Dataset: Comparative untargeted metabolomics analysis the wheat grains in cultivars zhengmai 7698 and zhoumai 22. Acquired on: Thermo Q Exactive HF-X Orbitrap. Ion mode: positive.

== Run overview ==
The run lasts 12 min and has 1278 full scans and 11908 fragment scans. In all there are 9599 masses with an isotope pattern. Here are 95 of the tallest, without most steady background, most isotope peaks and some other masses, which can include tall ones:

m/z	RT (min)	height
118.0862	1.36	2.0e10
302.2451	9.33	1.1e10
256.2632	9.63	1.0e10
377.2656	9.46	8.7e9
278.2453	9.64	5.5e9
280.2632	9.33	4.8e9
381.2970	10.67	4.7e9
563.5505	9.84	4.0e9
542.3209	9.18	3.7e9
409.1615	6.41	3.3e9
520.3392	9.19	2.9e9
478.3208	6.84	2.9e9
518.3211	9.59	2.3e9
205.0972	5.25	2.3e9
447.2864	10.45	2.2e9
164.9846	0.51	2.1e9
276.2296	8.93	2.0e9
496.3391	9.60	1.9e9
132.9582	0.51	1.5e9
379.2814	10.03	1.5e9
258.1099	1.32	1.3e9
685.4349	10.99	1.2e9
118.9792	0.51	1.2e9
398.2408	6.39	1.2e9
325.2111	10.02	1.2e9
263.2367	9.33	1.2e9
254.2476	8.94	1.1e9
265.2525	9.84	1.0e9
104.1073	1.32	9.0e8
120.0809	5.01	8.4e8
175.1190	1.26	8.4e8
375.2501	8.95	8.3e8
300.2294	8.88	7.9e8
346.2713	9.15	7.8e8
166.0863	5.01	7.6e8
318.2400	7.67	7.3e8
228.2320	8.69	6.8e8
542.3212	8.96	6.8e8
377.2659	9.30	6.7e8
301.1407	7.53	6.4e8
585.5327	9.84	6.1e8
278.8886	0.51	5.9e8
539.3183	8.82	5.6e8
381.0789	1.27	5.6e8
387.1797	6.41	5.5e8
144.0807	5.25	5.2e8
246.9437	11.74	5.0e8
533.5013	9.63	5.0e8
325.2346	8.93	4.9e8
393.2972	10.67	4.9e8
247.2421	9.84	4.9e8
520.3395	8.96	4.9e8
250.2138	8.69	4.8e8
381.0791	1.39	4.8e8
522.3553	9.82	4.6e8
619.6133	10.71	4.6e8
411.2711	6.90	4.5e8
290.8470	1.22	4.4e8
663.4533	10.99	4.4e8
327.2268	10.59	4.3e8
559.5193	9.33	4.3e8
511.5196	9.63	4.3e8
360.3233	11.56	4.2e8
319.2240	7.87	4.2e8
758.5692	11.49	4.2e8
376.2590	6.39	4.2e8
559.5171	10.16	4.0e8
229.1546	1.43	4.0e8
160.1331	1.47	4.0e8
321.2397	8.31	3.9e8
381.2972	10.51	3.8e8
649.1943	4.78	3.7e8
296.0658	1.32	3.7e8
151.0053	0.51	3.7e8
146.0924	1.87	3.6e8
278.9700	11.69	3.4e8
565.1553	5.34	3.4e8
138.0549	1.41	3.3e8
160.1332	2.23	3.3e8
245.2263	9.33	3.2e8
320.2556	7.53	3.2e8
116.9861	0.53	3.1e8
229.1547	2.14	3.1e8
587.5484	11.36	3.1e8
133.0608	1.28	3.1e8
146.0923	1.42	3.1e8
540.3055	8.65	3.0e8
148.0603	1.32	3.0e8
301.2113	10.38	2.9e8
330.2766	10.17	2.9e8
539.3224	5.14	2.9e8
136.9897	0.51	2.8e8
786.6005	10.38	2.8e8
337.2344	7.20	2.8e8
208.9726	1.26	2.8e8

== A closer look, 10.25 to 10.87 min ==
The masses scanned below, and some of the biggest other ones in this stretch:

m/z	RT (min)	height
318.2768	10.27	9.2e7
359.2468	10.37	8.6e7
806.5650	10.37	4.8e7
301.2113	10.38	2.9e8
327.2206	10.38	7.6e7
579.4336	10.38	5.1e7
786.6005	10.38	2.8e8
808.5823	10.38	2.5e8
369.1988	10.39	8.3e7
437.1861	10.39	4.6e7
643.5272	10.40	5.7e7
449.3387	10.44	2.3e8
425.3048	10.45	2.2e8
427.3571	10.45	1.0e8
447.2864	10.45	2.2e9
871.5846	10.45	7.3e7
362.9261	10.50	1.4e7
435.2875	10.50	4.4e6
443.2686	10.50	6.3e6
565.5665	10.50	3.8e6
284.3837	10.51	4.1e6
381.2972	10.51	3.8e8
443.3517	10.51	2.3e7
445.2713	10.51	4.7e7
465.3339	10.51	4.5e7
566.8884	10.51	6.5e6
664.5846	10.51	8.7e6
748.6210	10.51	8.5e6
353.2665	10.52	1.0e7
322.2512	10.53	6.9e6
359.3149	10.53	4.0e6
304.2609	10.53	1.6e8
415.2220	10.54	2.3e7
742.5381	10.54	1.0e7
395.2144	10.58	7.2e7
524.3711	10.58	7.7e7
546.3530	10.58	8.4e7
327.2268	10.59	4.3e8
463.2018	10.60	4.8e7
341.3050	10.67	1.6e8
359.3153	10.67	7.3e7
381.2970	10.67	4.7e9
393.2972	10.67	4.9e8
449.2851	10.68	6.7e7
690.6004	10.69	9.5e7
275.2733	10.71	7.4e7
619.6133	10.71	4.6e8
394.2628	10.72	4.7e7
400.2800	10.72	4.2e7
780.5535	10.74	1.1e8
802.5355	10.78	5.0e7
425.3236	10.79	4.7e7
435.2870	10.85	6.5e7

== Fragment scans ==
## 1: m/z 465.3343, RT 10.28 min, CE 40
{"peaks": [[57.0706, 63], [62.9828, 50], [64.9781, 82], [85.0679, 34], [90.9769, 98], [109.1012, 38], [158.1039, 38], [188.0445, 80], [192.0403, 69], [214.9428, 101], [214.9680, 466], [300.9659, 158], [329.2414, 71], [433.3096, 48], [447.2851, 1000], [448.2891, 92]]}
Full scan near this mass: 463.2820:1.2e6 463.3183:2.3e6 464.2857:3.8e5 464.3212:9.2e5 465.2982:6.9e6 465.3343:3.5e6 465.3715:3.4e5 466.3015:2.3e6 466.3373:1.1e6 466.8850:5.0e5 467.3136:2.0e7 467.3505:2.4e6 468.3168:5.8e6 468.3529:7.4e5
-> Tentative composition C29H46NaO3+. Another ion of the same compound would help confirm this. The spectrum may be mixed.

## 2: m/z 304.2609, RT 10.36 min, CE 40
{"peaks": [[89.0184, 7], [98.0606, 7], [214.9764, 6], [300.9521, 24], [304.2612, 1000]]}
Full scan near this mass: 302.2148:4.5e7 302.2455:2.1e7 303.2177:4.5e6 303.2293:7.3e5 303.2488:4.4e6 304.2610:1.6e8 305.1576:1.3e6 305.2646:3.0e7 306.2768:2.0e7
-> Tentative composition C18H35NNaO+. May be an in-source fragment.

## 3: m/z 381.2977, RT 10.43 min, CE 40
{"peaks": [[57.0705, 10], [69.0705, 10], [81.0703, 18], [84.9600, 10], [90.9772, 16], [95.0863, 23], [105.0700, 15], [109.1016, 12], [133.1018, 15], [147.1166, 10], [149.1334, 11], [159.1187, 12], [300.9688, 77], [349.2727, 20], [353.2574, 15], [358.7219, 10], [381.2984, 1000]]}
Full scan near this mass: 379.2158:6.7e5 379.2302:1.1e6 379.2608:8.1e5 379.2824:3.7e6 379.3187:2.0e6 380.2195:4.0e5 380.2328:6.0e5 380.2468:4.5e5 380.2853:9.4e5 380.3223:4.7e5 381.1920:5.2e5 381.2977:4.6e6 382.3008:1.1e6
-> The ion is C21H42NaO4+. Likely class: Glycerolipids. Another ion of the same compound would help confirm this.
Annotated peaks: 57.0705 = C4H9+; 69.0705 = C5H9+; 81.0703 = C6H9+; 95.0863 = C7H11+; 105.0700 = C8H9+; 109.1016 = C8H13+; 133.1018 = C10H13+; 147.1166 = C11H15+; 149.1334 = C11H17+; 349.2727 = C20H38NaO3+ (loss of CH4O); 381.2984 = C21H42NaO4+ (precursor)

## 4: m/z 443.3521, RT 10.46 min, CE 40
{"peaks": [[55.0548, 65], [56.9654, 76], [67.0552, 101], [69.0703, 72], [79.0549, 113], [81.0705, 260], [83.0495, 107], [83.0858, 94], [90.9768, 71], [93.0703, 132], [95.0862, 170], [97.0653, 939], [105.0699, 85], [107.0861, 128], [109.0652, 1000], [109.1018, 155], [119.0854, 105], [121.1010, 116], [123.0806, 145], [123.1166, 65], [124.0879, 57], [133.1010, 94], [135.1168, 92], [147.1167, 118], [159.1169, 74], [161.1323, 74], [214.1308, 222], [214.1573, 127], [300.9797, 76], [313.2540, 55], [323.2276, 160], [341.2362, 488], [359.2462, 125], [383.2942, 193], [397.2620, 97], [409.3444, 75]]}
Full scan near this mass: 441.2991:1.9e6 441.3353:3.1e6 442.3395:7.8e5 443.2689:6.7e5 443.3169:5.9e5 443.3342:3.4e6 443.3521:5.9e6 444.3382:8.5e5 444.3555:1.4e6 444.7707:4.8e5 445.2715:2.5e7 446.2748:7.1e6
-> C29H47O3+; most likely C29H46O3 as [M+H]+. No structure assigned. Likely class: Steroids and steroid derivatives.
Candidates for C29H46O3 [M+H]+, with the chance of each: 0.26 C=CC(CCC(C)C1CCC2C3CCC4=CC(=O)CCC4(C)C3CCC12C)(OO)C(C)C; 0.04 CC12CCC(=O)C=C1CCC1C2CCC2(C)C(CCCCCCCCCC(=O)O)CCC12; 0.04 Testosterone decanoate, CCCCCCCCCC(=O)OC1CCC2C3CCC4=CC(=O)CCC4(C)C3CCC12C; 0.03 CCC(CCC(C)C1CCC2C3CCC4=CC(=O)CCC4(C)C3CCC12C)C(C)C(=O)O; 0.63 none of these
Annotated peaks: 55.0548 = C4H7+; 67.0552 = C5H7+; 69.0703 = C5H9+; 79.0549 = C6H7+; 81.0705 = C6H9+; 83.0495 = C5H7O+; 83.0858 = C6H11+; 93.0703 = C7H9+; 95.0862 = C7H11+; 97.0653 = C6H9O+; 105.0699 = C8H9+; 107.0861 = C8H11+; 109.0652 = C7H9O+; 109.1018 = C8H13+; 119.0854 = C9H11+; 121.1010 = C9H13+; 123.0806 = C8H11O+; 123.1166 = C9H15+; 133.1010 = C10H13+; 135.1168 = C10H15+; 147.1167 = C11H15+; 159.1169 = C12H15+; 161.1323 = C12H17+; 313.2540 = C22H33O+ (loss of C7H14O2); 383.2942 = C26H39O2+ (loss of C3H8O)

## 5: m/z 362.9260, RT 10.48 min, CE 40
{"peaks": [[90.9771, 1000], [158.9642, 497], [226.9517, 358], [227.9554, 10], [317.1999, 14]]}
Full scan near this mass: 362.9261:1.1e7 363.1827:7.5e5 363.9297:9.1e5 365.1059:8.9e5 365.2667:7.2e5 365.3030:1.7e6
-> Likely salt cluster ion.

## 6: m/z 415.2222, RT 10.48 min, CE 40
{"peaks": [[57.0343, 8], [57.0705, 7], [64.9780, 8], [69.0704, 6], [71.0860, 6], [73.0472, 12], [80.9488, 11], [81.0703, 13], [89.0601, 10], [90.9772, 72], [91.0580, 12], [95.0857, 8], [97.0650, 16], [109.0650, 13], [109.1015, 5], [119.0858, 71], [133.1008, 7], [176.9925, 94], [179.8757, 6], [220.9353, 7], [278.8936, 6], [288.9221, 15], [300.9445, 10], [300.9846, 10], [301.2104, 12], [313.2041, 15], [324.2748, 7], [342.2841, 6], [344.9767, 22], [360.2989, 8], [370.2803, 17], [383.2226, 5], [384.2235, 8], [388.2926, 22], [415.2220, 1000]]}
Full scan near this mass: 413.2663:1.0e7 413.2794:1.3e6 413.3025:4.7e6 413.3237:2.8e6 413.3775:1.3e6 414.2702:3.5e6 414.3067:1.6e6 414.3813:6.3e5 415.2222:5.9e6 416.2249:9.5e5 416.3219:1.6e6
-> Likely CPA(16:0/0:0), CCCCCCCCCCCCCCCC(=O)OCC1COP(=O)(O)O1 or a close isomer (C19H37O6P, [M+Na]+).

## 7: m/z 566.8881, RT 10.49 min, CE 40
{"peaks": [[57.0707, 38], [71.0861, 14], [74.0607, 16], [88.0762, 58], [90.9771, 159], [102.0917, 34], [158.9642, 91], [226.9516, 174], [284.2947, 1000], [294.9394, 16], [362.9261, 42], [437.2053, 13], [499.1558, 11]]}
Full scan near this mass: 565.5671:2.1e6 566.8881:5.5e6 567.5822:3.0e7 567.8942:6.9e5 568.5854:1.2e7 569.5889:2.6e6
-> Likely salt cluster ion. A better scan would help confirm this. The spectrum may be mixed.

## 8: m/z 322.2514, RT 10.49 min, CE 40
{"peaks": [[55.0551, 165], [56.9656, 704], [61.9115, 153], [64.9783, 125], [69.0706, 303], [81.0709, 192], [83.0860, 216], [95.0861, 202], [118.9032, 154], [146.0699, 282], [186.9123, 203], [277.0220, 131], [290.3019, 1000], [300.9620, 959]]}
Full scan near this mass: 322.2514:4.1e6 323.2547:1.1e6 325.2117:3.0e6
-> Small ions: 95.0861 C7H11+, 83.0860 C6H11+, 69.0706 C5H9+.

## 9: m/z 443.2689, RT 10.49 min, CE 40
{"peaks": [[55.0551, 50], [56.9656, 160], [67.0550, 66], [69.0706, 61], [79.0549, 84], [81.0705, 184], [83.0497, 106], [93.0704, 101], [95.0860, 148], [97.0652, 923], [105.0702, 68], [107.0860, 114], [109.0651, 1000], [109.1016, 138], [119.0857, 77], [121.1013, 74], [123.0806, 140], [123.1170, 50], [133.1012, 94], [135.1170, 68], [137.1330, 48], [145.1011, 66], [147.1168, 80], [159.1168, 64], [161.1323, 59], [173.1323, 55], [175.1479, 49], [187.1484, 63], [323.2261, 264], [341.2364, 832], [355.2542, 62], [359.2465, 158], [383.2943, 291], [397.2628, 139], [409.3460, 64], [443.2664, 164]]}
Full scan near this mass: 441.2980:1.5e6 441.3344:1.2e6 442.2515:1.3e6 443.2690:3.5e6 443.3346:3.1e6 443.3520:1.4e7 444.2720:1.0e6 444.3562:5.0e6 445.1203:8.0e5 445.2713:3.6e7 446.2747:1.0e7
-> Ranked ion formulas (unconfirmed): C29H35N2O2+ 0.77. Top candidate: [M+H]+ of C29H34N2O2. Under C29H35N2O2+: fragment formulas: 187.1484 C14H19+, 175.1479 C13H19+, 173.1323 C13H17+, 161.1323 C12H17+, 159.1168 C12H15+, 147.1168 C11H15+, 145.1011 C11H13+, 137.1330 C10H17+, 135.1170 C10H15+, 133.1012 C10H13+, 123.1170 C9H15+, 123.0806 C8H11O+, 121.1013 C9H13+, 119.0857 C9H11+, 109.1016 C8H13+, 109.0651 C7H9O+, 107.0860 C8H11+, 105.0702 C8H9+, 97.0652 C6H9O+, 95.0860 C7H11+, 93.0704 C7H9+, 83.0497 C5H7O+, 81.0705 C6H9+, 79.0549 C6H7+, 69.0706 C5H9+, 67.0550 C5H7+, 55.0551 C4H7+. The spectrum may be mixed.

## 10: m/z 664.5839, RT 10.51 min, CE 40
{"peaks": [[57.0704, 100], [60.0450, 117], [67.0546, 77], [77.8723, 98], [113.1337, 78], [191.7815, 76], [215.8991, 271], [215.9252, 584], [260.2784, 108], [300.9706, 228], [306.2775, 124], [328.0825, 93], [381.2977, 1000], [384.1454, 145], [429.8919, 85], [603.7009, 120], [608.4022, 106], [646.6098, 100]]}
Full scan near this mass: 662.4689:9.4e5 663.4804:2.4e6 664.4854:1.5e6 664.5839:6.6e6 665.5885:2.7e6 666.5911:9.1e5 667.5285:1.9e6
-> Small ions: 67.0546 C5H7+, 60.0450 C2H6NO+, 57.0704 C4H9+.

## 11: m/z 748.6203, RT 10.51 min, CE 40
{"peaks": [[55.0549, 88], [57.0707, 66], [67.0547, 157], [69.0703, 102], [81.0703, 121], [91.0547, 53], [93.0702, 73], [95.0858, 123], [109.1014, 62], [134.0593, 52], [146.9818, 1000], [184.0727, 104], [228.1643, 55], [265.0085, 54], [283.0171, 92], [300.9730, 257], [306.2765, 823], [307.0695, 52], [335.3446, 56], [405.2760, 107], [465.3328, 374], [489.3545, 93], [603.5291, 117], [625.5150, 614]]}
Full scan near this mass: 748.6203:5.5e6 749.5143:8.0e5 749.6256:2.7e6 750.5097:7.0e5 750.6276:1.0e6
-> Small ions: 109.1014 C8H13+, 95.0858 C7H11+, 93.0702 C7H9+, 91.0547 C7H7+, 81.0703 C6H9+, 69.0703 C5H9+, 67.0547 C5H7+, 55.0549 C4H7+.

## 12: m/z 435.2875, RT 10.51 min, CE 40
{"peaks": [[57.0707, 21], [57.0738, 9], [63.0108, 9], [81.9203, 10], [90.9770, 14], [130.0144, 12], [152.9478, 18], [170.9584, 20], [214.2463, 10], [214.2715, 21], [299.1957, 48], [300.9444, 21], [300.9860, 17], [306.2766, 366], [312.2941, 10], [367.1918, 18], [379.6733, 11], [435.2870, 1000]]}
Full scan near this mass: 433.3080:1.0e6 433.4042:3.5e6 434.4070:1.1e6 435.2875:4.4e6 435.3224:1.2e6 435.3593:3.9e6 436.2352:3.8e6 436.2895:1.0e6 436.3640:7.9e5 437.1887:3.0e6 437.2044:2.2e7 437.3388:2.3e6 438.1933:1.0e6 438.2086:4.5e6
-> The ion is C27H40NaO3+. Another ion of the same compound would help confirm this. The spectrum may be mixed.

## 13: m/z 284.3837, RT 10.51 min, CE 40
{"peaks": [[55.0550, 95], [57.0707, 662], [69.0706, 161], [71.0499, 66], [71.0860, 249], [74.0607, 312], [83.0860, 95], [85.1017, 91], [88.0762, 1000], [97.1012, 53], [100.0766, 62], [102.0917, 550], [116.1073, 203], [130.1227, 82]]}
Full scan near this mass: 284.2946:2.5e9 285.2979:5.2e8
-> Small ions: 83.0860 C6H11+, 74.0607 C3H8NO+, 71.0860 C5H11+, 71.0499 C4H7O+, 69.0706 C5H9+. The spectrum may be mixed.

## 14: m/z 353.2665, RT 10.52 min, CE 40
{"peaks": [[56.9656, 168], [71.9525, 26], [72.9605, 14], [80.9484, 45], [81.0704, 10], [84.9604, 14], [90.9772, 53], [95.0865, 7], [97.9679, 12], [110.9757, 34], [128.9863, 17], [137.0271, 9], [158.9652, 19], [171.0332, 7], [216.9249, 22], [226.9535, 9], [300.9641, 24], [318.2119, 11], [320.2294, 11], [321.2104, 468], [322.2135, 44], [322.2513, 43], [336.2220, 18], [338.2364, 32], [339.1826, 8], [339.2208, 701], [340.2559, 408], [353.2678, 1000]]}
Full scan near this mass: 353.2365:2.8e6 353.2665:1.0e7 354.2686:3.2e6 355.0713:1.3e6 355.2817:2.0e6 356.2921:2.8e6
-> Tentative composition C19H38NaO4+. A better scan would help confirm this.

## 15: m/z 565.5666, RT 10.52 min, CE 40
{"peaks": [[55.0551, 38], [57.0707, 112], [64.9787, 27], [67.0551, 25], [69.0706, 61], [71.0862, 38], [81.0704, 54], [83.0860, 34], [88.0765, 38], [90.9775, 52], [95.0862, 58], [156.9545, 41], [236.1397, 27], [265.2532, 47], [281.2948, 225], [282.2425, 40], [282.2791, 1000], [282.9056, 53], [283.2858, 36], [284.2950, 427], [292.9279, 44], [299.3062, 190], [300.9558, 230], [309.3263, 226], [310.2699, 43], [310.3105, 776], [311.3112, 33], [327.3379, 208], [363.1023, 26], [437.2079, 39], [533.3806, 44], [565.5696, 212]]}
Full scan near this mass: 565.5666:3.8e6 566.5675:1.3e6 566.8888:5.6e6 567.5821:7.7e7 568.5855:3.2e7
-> C36H73N2O2+; most likely C36H72N2O2 as [M+H]+. No structure assigned.
Candidates for C36H72N2O2 [M+H]+, with the chance of each: 0.44 N-[2-(hexadecanoylamino)ethyl]octadecanamide, CCCCCCCCCCCCCCCCCC(=O)NCCNC(=O)CCCCCCCCCCCCCCC; 0.03 CCCCCCCCCCCCCCCCCC(=O)NC(C)NC(=O)CCCCCCCCCCCCCCC (in silico); 0.53 none of these
Annotated peaks: 57.0707 = C4H9+; 69.0706 = C5H9+; 81.0704 = C6H9+; 95.0862 = C7H11+; 265.2532 = C18H33O+; 282.2791 = C18H36NO+; 284.2950 = C18H38NO+; 299.3062 = C18H39N2O+; 309.3263 = C20H41N2+; 310.3105 = C20H40NO+; 327.3379 = C20H43N2O+; 565.5696 = C36H73N2O2+ (precursor)

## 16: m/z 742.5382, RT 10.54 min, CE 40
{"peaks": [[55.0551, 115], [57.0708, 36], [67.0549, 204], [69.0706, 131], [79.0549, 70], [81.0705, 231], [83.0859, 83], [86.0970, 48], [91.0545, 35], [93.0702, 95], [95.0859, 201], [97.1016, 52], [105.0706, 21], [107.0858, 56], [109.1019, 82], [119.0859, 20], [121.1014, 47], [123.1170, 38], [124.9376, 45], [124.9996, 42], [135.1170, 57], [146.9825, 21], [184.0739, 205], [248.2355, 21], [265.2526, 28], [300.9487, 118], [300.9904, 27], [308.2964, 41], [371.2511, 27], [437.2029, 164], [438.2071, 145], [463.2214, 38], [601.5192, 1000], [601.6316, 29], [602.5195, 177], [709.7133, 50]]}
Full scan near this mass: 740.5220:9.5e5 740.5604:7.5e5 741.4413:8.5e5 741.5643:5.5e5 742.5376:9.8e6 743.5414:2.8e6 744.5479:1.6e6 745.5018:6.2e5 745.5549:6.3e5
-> The ion is C41H77NO8P+. Likely class: Glycerophospholipids.
Annotated peaks: 55.0551 = C4H7+; 67.0549 = C5H7+; 69.0706 = C5H9+; 79.0549 = C6H7+; 81.0705 = C6H9+; 83.0859 = C6H11+; 86.0970 = C5H12N+; 93.0702 = C7H9+; 95.0859 = C7H11+; 97.1016 = C7H13+; 107.0858 = C8H11+; 109.1019 = C8H13+; 121.1014 = C9H13+; 124.9996 = C2H6O4P+; 135.1170 = C10H15+; 184.0739 = C5H15NO4P+; 308.2964 = C20H38NO+; 601.5192 = C39H69O4+ (loss of C2H8NO4P)

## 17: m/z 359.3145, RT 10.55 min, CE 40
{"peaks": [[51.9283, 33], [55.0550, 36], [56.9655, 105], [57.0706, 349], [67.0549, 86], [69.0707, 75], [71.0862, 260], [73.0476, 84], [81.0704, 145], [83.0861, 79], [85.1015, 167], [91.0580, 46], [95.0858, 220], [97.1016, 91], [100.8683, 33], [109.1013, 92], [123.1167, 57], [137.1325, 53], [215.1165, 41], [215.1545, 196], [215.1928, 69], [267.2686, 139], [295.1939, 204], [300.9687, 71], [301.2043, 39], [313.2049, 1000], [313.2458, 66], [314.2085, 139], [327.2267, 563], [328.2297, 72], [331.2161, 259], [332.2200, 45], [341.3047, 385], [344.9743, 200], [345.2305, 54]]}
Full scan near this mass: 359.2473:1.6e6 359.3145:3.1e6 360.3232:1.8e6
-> The ion is C21H43O4+. Some main peaks are unassigned, so the spectrum may be mixed.

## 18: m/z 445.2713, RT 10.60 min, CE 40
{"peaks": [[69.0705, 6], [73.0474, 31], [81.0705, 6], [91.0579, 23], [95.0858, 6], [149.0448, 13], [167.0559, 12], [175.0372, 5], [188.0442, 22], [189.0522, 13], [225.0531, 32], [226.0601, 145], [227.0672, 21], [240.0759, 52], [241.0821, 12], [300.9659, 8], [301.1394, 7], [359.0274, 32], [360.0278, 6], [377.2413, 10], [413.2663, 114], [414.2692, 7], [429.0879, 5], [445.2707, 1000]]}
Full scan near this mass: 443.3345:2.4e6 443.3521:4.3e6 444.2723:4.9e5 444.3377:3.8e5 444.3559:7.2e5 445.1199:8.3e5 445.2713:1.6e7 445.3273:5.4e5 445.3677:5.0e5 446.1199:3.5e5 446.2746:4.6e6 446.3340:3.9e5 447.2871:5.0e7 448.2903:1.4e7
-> C28H38NaO3+; most likely C28H38O3 as [M+Na]+. No structure assigned.
Annotated peaks: 69.0705 = C5H9+; 81.0705 = C6H9+; 95.0858 = C7H11+; 188.0442 = C9H9NaO3+•; 189.0522 = C9H10NaO3+; 225.0531 = C12H10NaO3+; 226.0601 = C12H11NaO3+•; 240.0759 = C13H13NaO3+•; 445.2707 = C28H38NaO3+ (precursor)

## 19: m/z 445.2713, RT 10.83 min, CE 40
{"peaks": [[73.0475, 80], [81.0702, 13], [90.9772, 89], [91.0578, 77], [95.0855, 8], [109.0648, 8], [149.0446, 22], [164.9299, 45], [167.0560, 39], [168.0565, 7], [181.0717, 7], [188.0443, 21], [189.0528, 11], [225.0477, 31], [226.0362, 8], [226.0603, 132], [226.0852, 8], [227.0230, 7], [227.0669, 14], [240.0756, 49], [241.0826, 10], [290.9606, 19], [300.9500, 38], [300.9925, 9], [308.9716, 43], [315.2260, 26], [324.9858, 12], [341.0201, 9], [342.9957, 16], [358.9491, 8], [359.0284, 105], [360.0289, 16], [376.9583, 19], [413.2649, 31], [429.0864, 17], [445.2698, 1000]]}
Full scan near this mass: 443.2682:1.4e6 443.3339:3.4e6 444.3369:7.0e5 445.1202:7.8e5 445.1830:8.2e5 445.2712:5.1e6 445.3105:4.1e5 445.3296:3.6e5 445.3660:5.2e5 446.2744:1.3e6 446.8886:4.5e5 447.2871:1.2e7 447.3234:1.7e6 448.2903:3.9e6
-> Likely siloxane background ion.

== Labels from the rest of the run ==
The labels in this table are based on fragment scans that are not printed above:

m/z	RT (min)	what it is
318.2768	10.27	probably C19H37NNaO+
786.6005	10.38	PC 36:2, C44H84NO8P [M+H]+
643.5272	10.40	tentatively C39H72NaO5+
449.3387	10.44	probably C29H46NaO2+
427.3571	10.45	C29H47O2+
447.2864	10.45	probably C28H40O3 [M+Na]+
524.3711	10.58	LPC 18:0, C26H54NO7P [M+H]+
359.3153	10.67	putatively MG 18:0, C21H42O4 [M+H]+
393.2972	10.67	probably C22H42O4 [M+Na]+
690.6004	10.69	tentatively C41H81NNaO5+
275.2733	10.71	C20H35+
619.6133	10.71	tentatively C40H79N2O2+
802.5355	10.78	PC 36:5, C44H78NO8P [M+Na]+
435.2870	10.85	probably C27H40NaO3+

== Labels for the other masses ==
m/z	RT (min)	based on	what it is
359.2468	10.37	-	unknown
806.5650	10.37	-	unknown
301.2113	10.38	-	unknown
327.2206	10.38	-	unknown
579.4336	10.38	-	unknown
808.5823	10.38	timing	probably [M+Na]+ of the molecule that gives 786.6005 (PC 36:2)
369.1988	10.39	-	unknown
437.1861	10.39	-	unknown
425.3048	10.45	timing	probably [M+H]+ of the molecule that gives 447.2864 (C28H40O3)
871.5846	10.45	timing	probably [2M+Na]+ of the molecule that gives 447.2864 (C28H40O3)
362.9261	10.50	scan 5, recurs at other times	probably a salt cluster ion (perhaps background, or a peak's tail)
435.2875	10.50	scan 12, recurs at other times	probably C27H40NaO3+ (the spectrum may be mixed) (perhaps background, or a peak's tail)
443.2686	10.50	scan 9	unknown
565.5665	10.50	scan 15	probably C36H72N2O2 [M+H]+
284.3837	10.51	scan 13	unknown
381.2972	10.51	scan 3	probably C21H42NaO4+
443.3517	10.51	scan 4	probably C29H46O3 [M+H]+
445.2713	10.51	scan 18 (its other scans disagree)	probably C28H38O3 [M+Na]+
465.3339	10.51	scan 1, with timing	probably [M+Na]+ of the molecule that gives 443.3517 (C29H46O3)
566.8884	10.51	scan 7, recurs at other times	probably a salt cluster ion (perhaps background, or a peak's tail)
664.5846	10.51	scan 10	unknown
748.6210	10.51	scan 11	unknown
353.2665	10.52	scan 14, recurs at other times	tentatively C19H38NaO4+ (perhaps background, or a peak's tail)
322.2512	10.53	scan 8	unknown
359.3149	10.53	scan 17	probably C21H43O4+ (the spectrum may be mixed)
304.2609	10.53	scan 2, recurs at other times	tentatively C18H35NNaO+ (perhaps background, or a peak's tail)
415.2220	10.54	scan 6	likely CPA(16:0/0:0) or an isomer, C19H37O6P [M+Na]+
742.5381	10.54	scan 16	C41H77NO8P+
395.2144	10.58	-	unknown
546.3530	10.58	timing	probably [M+Na]+ of the molecule that gives 524.3711 (LPC 18:0)
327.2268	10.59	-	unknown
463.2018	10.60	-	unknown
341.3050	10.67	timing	probably [M+H-H2O]+ of the molecule that gives 359.3153 (putatively MG 18:0)
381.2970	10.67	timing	probably [M+Na]+ of the molecule that gives 359.3153 (putatively MG 18:0)
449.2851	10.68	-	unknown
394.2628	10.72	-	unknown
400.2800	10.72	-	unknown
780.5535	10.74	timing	probably [M+H]+ of the molecule that gives 802.5355 (PC 36:5)
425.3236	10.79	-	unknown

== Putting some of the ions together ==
- At 10.38 min, 2 masses probably come from one molecule, PC 36:2 (C44H84NO8P): 786.6005 [M+H]+ and 808.5823 [M+Na]+.
- At 10.45 min, 3 masses probably come from one molecule, C28H40O3: 447.2864 [M+Na]+, 425.3048 [M+H]+ and 871.5846 [2M+Na]+.
- At 10.51 min, 2 masses probably come from one molecule, C29H46O3: 443.3517 [M+H]+ and 465.3339 [M+Na]+.
- At 10.58 min, 2 masses probably come from one molecule, LPC 18:0 (C26H54NO7P): 524.3711 [M+H]+ and 546.3530 [M+Na]+.
- At 10.67 min, 3 masses probably come from one molecule, putatively MG 18:0 (C21H42O4): 359.3153 [M+H]+, 381.2970 [M+Na]+ and 341.3050 [M+H-H2O]+.
- At 10.78 min, 2 masses probably come from one molecule, PC 36:5 (C44H78NO8P): 802.5355 [M+Na]+ and 780.5535 [M+H]+.